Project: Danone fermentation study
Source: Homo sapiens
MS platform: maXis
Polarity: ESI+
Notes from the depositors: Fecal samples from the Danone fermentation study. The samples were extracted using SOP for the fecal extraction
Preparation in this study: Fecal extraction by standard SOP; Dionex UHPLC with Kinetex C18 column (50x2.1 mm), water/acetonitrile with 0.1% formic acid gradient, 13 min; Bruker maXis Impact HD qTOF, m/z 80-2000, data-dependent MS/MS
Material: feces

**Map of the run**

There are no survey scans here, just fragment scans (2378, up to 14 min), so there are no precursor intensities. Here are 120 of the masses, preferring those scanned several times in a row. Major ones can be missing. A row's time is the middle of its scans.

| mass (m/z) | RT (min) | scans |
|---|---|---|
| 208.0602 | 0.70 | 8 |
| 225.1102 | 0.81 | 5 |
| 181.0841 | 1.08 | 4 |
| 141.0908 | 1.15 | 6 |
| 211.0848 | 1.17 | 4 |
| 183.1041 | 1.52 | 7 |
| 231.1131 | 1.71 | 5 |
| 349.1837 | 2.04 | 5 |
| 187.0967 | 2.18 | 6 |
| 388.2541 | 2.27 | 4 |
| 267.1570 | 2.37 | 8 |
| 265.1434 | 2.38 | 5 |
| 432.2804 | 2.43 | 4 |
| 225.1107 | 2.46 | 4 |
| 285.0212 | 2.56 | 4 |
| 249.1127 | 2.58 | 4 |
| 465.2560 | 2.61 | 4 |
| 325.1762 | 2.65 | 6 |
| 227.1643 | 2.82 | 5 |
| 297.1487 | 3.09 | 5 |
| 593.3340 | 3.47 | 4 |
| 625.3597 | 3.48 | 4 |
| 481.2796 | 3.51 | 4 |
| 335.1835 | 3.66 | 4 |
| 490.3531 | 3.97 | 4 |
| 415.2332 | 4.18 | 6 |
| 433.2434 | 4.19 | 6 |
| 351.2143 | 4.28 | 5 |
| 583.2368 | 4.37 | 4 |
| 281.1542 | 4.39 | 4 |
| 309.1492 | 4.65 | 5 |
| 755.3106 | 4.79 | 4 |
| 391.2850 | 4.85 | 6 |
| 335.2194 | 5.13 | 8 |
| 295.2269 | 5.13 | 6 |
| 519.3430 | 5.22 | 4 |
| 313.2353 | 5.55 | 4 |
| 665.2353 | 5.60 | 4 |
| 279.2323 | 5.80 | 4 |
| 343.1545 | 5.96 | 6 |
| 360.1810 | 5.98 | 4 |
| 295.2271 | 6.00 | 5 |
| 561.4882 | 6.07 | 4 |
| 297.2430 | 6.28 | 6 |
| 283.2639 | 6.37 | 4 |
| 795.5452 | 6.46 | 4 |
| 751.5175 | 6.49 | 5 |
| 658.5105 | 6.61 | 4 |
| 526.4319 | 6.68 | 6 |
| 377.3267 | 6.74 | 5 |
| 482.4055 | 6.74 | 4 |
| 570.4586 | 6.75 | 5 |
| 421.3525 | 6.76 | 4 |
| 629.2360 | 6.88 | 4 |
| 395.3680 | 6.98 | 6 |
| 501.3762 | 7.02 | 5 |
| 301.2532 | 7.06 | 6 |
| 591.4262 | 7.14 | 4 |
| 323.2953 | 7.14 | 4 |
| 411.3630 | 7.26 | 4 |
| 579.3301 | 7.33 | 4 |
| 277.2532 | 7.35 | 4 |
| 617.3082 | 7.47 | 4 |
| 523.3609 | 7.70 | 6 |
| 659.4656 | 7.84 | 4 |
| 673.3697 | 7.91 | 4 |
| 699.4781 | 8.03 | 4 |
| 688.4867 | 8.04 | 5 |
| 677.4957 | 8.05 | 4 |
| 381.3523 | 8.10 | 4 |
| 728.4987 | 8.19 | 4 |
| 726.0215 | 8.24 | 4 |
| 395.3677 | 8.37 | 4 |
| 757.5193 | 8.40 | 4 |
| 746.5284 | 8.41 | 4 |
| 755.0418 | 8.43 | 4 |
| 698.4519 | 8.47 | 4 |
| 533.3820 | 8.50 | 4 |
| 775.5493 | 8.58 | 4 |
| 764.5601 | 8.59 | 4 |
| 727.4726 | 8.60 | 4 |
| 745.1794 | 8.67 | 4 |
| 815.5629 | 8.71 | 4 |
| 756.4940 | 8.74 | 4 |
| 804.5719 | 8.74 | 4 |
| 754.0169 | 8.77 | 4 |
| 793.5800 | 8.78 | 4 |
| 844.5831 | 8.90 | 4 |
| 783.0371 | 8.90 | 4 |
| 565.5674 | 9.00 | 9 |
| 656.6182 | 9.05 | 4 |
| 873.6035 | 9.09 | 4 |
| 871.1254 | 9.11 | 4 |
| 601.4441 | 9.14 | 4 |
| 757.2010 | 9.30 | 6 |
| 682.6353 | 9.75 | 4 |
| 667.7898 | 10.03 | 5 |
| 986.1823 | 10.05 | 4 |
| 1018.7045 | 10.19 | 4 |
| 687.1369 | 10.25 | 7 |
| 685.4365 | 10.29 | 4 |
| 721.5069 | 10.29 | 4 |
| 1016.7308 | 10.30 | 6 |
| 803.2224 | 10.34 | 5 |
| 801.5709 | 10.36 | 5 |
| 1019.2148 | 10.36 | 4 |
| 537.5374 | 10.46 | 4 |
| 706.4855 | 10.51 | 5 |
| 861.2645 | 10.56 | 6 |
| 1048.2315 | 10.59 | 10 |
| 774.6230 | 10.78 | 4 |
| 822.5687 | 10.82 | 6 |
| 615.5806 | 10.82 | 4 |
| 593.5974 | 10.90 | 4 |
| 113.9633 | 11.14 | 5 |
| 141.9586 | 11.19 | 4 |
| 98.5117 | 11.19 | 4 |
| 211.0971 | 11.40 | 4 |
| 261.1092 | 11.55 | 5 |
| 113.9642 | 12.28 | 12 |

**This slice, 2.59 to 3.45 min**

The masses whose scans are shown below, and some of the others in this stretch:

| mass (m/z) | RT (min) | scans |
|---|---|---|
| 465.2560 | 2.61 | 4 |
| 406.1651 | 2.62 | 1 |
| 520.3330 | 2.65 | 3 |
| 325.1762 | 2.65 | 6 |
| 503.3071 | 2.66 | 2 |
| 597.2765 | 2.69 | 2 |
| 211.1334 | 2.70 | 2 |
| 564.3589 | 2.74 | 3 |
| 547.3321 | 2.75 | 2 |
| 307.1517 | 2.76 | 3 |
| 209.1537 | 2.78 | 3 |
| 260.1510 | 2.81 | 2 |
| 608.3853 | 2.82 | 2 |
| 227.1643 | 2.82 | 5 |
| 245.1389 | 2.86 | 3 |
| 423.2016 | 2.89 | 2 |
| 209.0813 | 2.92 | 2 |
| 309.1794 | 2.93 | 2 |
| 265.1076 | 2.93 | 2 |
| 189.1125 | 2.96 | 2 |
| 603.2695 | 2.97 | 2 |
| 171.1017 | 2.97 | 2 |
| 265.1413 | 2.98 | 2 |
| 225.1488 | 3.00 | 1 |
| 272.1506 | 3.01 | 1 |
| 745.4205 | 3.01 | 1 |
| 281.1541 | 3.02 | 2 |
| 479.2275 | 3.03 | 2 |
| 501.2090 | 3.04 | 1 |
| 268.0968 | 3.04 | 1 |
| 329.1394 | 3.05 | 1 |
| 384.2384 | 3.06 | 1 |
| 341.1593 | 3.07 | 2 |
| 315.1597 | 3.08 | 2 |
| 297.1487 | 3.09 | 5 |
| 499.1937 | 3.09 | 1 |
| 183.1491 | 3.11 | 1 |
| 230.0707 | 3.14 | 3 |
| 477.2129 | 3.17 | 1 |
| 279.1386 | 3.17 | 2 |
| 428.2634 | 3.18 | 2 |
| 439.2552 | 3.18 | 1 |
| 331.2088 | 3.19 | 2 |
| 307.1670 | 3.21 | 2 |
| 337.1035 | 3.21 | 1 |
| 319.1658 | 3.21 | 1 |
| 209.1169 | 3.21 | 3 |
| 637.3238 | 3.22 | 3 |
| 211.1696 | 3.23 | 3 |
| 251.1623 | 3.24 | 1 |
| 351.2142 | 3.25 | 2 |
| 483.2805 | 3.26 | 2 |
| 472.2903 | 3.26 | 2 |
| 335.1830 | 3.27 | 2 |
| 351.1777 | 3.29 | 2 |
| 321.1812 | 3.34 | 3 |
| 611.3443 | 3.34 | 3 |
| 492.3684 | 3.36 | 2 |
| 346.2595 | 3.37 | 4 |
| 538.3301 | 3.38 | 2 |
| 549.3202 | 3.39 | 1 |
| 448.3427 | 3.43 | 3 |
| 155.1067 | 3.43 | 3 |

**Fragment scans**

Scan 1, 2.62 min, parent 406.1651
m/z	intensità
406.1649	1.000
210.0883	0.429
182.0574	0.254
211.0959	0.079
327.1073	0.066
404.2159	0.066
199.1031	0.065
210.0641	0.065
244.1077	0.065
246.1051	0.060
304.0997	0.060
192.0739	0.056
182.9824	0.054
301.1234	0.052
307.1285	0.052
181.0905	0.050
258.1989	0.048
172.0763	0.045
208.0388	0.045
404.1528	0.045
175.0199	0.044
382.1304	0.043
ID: C24H24NO5+; most likely C24H23NO5 as [M+H]+. No structure assigned.
Possible structures for C24H23NO5 [M+H]+ (probability): COC(Cc1ccc(OCCN2c3ccccc3Oc3ccccc32)cc1)C(=O)O 0.15; O=C(O)CC(O)Cc1ccc(OCCN2c3ccccc3Oc3ccccc32)cc1 0.05; not listed 0.80
Annotated peaks: 172.0763 C11H10NO+; 182.0574 C9H10O4+•; 210.0883 C11H14O4+•; 211.0959 C11H15O4+; 406.1649 C24H24NO5+ precursor

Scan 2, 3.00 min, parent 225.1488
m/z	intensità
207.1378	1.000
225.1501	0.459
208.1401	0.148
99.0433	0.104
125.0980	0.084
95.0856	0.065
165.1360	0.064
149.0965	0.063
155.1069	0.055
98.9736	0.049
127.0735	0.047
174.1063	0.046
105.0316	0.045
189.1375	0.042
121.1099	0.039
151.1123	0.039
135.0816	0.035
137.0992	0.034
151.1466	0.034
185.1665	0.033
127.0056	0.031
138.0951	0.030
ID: C13H21O3+; most likely C13H20O3 as [M+H]+. No structure assigned.
Annotated peaks: 95.0856 C7H11+; 99.0433 C5H7O2+; 149.0965 C10H13O+ (loss of C3H8O2); 155.1069 C9H15O2+ (loss of C4H6O); 207.1378 C13H19O2+ (loss of H2O); 225.1501 C13H21O3+ precursor

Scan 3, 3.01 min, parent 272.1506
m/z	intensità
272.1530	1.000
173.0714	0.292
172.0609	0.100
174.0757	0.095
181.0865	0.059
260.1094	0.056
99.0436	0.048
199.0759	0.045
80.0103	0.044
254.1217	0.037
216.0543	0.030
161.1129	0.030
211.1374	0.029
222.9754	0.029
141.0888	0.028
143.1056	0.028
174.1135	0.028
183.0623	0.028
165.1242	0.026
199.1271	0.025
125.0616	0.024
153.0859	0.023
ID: Neutral losses: C3H9NO2 to 181.0865. No confident formula. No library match.

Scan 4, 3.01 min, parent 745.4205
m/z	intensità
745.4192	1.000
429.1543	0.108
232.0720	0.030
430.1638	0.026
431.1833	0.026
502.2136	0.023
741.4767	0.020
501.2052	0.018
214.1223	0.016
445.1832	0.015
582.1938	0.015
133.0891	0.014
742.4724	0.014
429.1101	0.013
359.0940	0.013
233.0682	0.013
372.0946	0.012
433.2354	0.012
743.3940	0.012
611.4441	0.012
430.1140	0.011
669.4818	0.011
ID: Tentative composition C32H66NaO17+. This ion alone may not settle the call.

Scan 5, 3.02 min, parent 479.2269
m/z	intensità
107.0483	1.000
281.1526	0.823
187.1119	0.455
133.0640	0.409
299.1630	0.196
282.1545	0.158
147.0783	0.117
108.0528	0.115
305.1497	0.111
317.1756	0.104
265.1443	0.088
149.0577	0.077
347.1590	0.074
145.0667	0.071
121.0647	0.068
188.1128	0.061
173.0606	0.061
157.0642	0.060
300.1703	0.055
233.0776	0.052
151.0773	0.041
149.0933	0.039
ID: Tentatively OCC1OC(OC(CCc2ccc(O)cc2)CC(O)CCc2ccc(O)cc2)C(O)C(O)C1O or a related isomer (C25H34O9, [M+H]+). Likely class: Diarylheptanoids.
Possible structures for C25H34O9 [M+H]+ (probability): OCC1OC(OC(CCc2ccc(O)cc2)CC(O)CCc2ccc(O)cc2)C(O)C(O)C1O 0.32; OCC1OC(OC(CCc2ccc(O)cc2)C(O)CCCc2ccc(O)cc2)C(O)C(O)C1O 0.04; not listed 0.64
Annotated peaks: 107.0483 C7H7O+; 121.0647 C8H9O+; 133.0640 C9H9O+; 157.0642 C11H9O+; 187.1119 C13H15O+; 265.1443 C15H21O4+; 281.1526 C19H21O2+; 299.1630 C19H23O3+; 317.1756 C19H25O4+

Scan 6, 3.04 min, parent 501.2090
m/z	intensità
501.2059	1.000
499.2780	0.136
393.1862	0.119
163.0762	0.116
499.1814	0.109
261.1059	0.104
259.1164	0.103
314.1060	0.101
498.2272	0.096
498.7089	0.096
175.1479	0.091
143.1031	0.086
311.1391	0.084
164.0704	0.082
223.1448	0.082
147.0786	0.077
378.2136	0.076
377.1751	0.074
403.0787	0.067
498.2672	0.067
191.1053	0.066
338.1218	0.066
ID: Appears at about the same time as scan 5, and the two masses fit one molecule, C25H34O9, as [M+H]+ there and [M+Na]+ here. That would make the ion C25H34NaO9+.

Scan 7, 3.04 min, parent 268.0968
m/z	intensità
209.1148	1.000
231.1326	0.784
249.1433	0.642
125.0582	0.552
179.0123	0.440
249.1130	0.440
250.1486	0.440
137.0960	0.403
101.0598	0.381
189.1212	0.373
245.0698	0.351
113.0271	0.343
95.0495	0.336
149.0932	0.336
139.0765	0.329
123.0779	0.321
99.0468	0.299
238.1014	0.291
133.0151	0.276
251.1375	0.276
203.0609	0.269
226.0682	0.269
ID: Tentative composition C16H14NO3+. A better scan would help confirm this.

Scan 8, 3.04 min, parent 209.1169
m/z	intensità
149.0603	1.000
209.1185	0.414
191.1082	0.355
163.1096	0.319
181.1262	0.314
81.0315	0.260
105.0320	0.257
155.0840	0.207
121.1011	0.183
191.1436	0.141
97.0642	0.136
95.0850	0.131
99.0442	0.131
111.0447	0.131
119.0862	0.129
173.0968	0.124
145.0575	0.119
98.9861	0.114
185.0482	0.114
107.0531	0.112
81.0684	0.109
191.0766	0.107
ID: Composition C12H17O3+; not identified further.

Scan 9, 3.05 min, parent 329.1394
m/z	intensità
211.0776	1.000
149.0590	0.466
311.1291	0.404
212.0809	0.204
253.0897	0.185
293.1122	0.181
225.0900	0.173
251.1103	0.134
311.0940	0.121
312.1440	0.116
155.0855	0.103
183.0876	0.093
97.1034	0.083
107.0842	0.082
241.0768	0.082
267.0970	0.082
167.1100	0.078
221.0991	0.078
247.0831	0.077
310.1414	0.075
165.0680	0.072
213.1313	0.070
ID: Composition C19H21O5+; not identified further. A better scan would help confirm this. Some main peaks are unassigned, so the spectrum may be mixed.

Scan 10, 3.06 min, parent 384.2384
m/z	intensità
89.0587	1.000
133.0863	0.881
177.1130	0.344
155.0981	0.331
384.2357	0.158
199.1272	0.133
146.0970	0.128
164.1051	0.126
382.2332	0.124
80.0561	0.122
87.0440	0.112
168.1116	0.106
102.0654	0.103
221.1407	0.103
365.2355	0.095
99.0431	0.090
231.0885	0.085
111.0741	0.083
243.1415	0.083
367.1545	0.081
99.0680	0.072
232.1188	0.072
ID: Tentative composition C20H34NO6+. A better scan would help confirm this.
Annotated peaks: 87.0440 C4H7O2+; 89.0587 C4H9O2+; 99.0431 C5H7O2+; 133.0863 C6H13O3+; 146.0970 C10H12N+; 221.1407 C13H19NO2+•; 384.2357 C20H34NO6+ precursor

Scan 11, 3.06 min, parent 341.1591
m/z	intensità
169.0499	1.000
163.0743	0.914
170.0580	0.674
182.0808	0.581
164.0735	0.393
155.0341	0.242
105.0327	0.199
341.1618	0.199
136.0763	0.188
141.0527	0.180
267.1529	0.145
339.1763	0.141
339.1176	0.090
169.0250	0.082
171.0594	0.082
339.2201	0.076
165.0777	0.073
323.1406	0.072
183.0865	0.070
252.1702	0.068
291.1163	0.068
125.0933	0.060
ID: C17H25O7+; most likely C17H24O7 as [M+H]+. No structure assigned. A better scan would help confirm this.
Annotated peaks: 105.0327 C7H5O+; 155.0341 C7H7O4+; 163.0743 C10H11O2+; 169.0499 C8H9O4+; 170.0580 C8H10O4+•; 341.1618 C17H25O7+ precursor

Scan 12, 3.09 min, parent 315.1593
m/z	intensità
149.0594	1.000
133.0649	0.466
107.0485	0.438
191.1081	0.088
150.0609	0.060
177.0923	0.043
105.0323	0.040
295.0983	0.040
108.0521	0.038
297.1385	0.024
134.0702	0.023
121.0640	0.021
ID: Likely Platyphyllonol, O=C(CCc1ccc(O)cc1)CC(O)CCc1ccc(O)cc1 or a close isomer (C19H22O4, [M+H]+). Likely class: Diarylheptanoids.
Possible structures for C19H22O4 [M+H]+ (probability): Platyphyllonol, O=C(CCc1ccc(O)cc1)CC(O)CCc1ccc(O)cc1 0.36; not listed 0.64
Annotated peaks: 107.0485 C7H7O+; 133.0649 C9H9O+; 149.0594 C9H9O2+

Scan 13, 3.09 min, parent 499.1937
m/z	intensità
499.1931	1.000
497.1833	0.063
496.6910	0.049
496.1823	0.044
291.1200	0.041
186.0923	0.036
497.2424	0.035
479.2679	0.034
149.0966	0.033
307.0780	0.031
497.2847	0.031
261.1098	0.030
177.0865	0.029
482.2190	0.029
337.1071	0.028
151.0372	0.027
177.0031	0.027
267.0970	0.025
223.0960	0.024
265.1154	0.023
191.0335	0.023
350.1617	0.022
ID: Composition C25H32NaO9+; not identified further. This ion alone may not settle the call.

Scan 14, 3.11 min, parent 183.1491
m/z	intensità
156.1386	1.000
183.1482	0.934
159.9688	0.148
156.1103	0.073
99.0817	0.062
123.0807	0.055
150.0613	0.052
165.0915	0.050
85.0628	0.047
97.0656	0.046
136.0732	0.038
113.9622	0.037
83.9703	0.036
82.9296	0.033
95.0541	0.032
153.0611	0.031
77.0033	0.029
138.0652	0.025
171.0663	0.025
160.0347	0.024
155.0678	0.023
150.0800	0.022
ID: C10H19N2O+; most likely C10H18N2O as [M+H]+. No structure assigned. A better scan would help confirm this.
Annotated peaks: 97.0656 C6H9O+ (loss of C4H10N2); 123.0807 C8H11O+ (loss of C2H8N2); 156.1386 C9H18NO+ (loss of HCN); 183.1482 C10H19N2O+ precursor

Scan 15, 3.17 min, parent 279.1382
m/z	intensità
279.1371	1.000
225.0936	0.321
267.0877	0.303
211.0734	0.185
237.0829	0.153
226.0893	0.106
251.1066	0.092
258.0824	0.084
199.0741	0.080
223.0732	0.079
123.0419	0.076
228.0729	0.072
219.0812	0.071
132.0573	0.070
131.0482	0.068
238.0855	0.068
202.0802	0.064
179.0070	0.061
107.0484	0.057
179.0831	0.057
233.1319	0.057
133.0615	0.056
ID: Tentative composition C19H19O2+.

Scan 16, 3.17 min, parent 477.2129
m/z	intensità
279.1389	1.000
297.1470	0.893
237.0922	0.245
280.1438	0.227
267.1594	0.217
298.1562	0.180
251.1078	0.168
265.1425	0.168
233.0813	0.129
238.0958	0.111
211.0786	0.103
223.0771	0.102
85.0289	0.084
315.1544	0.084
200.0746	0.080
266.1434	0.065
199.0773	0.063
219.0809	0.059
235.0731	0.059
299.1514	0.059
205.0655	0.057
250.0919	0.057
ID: C25H33O9+; most likely C25H32O9 as [M+H]+. No structure assigned.

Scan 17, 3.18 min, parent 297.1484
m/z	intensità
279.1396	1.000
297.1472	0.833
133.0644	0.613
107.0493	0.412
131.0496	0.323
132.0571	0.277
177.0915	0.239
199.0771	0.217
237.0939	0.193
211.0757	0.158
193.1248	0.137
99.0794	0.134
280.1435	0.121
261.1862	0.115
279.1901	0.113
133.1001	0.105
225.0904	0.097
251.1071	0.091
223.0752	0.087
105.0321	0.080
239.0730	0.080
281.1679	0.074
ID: Tentative composition C19H21O3+. A better scan would help confirm this.
Annotated peaks: 99.0794 C6H11O+; 107.0493 C7H7O+; 131.0496 C9H7O+; 132.0571 C9H8O+•; 133.0644 C9H9O+; 133.1001 C10H13+; 177.0915 C11H13O2+; 211.0757 C14H11O2+ (loss of C5H10O); 223.0752 C15H11O2+ (loss of C4H10O); 225.0904 C15H13O2+ (loss of C4H8O); 251.1071 C17H15O2+ (loss of C2H6O); 297.1472 C19H21O3+ precursor

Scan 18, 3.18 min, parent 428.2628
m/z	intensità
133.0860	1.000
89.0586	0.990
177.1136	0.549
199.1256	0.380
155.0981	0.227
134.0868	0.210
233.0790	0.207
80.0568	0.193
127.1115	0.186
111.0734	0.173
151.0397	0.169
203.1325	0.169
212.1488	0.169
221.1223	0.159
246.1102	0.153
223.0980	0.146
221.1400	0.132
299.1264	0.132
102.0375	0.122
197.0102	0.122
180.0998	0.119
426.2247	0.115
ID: Tentative composition C22H38NO7+. A better scan would help confirm this.

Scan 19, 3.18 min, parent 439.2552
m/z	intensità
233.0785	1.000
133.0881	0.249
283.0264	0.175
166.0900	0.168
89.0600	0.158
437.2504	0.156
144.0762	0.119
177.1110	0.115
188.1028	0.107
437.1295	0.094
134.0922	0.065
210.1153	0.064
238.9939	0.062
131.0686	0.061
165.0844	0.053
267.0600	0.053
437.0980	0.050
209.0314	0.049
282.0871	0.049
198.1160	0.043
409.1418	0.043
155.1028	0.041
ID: By mass alone: 144.0762 C5H10N3O2+, 89.0600 C4H9O2+. Commonly read as 89.0600 (polyethylene glycol unit), though other structures fit. No confident formula. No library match.

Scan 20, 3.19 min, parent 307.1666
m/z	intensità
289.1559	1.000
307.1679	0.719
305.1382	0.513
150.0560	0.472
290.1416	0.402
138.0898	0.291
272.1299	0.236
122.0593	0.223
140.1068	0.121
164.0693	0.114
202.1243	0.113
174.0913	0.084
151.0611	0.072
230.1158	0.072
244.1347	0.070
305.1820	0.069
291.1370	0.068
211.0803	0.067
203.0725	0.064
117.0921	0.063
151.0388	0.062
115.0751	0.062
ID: Neutral losses: H2O to 289.1559, H2O + NH3 to 272.1299. By mass alone: 140.1068 C8H14NO+, 115.0751 C6H11O2+. No confident formula. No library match.

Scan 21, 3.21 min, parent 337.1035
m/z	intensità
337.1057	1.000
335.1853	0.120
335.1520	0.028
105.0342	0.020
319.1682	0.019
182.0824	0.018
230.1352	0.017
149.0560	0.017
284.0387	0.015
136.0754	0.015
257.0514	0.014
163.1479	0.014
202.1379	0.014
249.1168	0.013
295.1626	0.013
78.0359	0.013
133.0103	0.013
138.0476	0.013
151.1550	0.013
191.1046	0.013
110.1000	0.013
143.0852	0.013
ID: Tentative composition C18H18NaO5+. A better scan would help confirm this.

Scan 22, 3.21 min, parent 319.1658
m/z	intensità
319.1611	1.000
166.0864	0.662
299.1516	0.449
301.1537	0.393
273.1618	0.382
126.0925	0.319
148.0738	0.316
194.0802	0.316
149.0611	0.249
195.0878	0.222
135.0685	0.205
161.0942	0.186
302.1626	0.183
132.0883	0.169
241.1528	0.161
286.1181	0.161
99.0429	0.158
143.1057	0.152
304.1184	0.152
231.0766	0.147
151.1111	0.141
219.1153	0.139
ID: Neutral losses: H2O to 301.1537. By mass alone: 166.0864 C9H12NO2+. No confident formula. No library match.

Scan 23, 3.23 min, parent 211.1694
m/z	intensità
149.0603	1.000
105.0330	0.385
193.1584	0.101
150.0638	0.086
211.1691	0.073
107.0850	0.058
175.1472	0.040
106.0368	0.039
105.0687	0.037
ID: Tentative composition C13H23O2+. This spectrum alone may not be enough to confirm it. Some main peaks are unassigned, so the spectrum may be mixed.

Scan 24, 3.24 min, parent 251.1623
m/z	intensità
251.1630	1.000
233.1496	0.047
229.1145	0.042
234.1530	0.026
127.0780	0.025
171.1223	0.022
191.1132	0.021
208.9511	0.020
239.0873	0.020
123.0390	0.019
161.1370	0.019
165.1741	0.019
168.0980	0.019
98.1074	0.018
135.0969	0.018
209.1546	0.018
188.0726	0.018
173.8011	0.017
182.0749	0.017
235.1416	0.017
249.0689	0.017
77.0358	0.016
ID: No confident formula. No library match.

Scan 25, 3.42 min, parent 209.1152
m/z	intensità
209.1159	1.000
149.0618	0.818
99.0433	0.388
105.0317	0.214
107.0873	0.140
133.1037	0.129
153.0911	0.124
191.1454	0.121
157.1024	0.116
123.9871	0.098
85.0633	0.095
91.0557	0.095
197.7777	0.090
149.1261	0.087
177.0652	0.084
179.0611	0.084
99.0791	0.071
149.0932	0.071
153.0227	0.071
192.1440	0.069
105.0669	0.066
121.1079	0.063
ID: Tentative composition C10H18NaO3+. A better scan would help confirm this.

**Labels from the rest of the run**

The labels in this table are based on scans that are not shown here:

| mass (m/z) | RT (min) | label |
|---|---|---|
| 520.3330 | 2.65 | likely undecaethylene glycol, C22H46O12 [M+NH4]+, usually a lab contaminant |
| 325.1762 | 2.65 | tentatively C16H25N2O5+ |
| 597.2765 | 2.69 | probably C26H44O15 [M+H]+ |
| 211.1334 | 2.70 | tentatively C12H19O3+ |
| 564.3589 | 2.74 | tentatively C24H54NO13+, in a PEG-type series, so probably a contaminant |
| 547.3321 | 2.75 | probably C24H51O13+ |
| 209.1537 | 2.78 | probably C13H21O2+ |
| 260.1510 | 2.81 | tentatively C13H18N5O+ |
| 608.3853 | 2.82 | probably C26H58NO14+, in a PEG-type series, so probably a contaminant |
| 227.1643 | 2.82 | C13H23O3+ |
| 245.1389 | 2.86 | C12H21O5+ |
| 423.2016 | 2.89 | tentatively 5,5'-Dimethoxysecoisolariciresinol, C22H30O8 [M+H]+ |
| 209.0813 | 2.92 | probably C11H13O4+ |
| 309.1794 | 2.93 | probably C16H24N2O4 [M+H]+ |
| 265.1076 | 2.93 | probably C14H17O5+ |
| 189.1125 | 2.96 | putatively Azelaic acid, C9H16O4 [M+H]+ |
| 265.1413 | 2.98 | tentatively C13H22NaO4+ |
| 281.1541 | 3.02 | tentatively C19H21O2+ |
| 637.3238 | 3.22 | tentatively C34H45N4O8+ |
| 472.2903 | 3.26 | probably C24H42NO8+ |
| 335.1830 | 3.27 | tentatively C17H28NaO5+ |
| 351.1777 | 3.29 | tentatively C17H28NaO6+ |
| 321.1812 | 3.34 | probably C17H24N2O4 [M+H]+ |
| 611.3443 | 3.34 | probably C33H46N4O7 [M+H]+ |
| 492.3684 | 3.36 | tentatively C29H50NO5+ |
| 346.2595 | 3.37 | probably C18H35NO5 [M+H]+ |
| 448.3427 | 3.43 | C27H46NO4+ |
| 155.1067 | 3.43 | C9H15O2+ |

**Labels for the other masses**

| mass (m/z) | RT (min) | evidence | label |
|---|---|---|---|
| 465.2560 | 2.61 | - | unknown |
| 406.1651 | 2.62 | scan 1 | probably C24H23NO5 [M+H]+ |
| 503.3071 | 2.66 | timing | probably [M+H]+ of the molecule that gives 520.3330 (likely undecaethylene glycol), usually a lab contaminant |
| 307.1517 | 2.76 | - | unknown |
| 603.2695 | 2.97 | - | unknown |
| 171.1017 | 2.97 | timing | probably [M+H-H2O]+ of the molecule that gives 189.1125 (putatively Azelaic acid) |
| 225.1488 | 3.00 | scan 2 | probably C13H20O3 [M+H]+ |
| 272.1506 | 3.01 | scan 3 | unknown |
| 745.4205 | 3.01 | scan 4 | tentatively C32H66NaO17+ |
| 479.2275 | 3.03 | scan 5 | tentatively OCC1OC(OC(CCc2ccc(O)cc2)CC(O)CCc2ccc(O)cc2)C(O)C(O)C1O or an isomer, C25H34O9 [M+H]+ |
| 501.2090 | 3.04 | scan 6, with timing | probably [M+Na]+ of the molecule that gives 479.2275 (C25H34O9) |
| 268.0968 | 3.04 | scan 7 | tentatively C16H14NO3+ |
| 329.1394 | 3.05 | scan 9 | probably C19H21O5+ (the spectrum may be mixed) |
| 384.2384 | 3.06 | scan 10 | tentatively C20H34NO6+ |
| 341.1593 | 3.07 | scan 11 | probably C17H24O7 [M+H]+ |
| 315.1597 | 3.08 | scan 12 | likely Platyphyllonol or an isomer, C19H22O4 [M+H]+ |
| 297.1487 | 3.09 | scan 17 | tentatively C19H21O3+ |
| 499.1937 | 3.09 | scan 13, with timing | probably [M+Na]+ of the molecule that gives 477.2129 (C25H32O9) |
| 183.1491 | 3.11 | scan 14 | probably C10H18N2O [M+H]+ |
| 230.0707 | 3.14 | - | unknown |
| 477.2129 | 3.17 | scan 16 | probably C25H32O9 [M+H]+ |
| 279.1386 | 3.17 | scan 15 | tentatively C19H19O2+ |
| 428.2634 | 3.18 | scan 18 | tentatively C22H38NO7+ |
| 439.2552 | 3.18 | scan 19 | unknown |
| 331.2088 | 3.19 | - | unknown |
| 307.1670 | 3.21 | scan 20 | unknown |
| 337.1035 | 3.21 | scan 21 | tentatively C18H18NaO5+ |
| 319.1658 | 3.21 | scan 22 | unknown |
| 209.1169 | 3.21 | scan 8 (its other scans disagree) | probably C12H17O3+ |
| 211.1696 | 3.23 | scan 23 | tentatively C13H23O2+ (the spectrum may be mixed) |
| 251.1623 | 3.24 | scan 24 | unknown |
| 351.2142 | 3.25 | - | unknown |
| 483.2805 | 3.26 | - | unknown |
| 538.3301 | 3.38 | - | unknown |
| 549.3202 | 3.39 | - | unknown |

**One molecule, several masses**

- At 2.65 min, 2 masses probably come from one molecule, likely undecaethylene glycol (C22H46O12), usually a lab contaminant: 520.3330 [M+NH4]+ and 503.3071 [M+H]+.
- At 2.96 min, 2 masses probably come from one molecule, putatively Azelaic acid (C9H16O4): 189.1125 [M+H]+ and 171.1017 [M+H-H2O]+.
- At 3.03 min, 2 masses probably come from one molecule, tentatively OCC1OC(OC(CCc2ccc(O)cc2)CC(O)CCc2ccc(O)cc2)C(O)C(O)C1O or an isomer (C25H34O9): 479.2275 [M+H]+ and 501.2090 [M+Na]+.
- At 3.17 min, 2 masses probably come from one molecule, C25H32O9: 477.2129 [M+H]+ and 499.1937 [M+Na]+.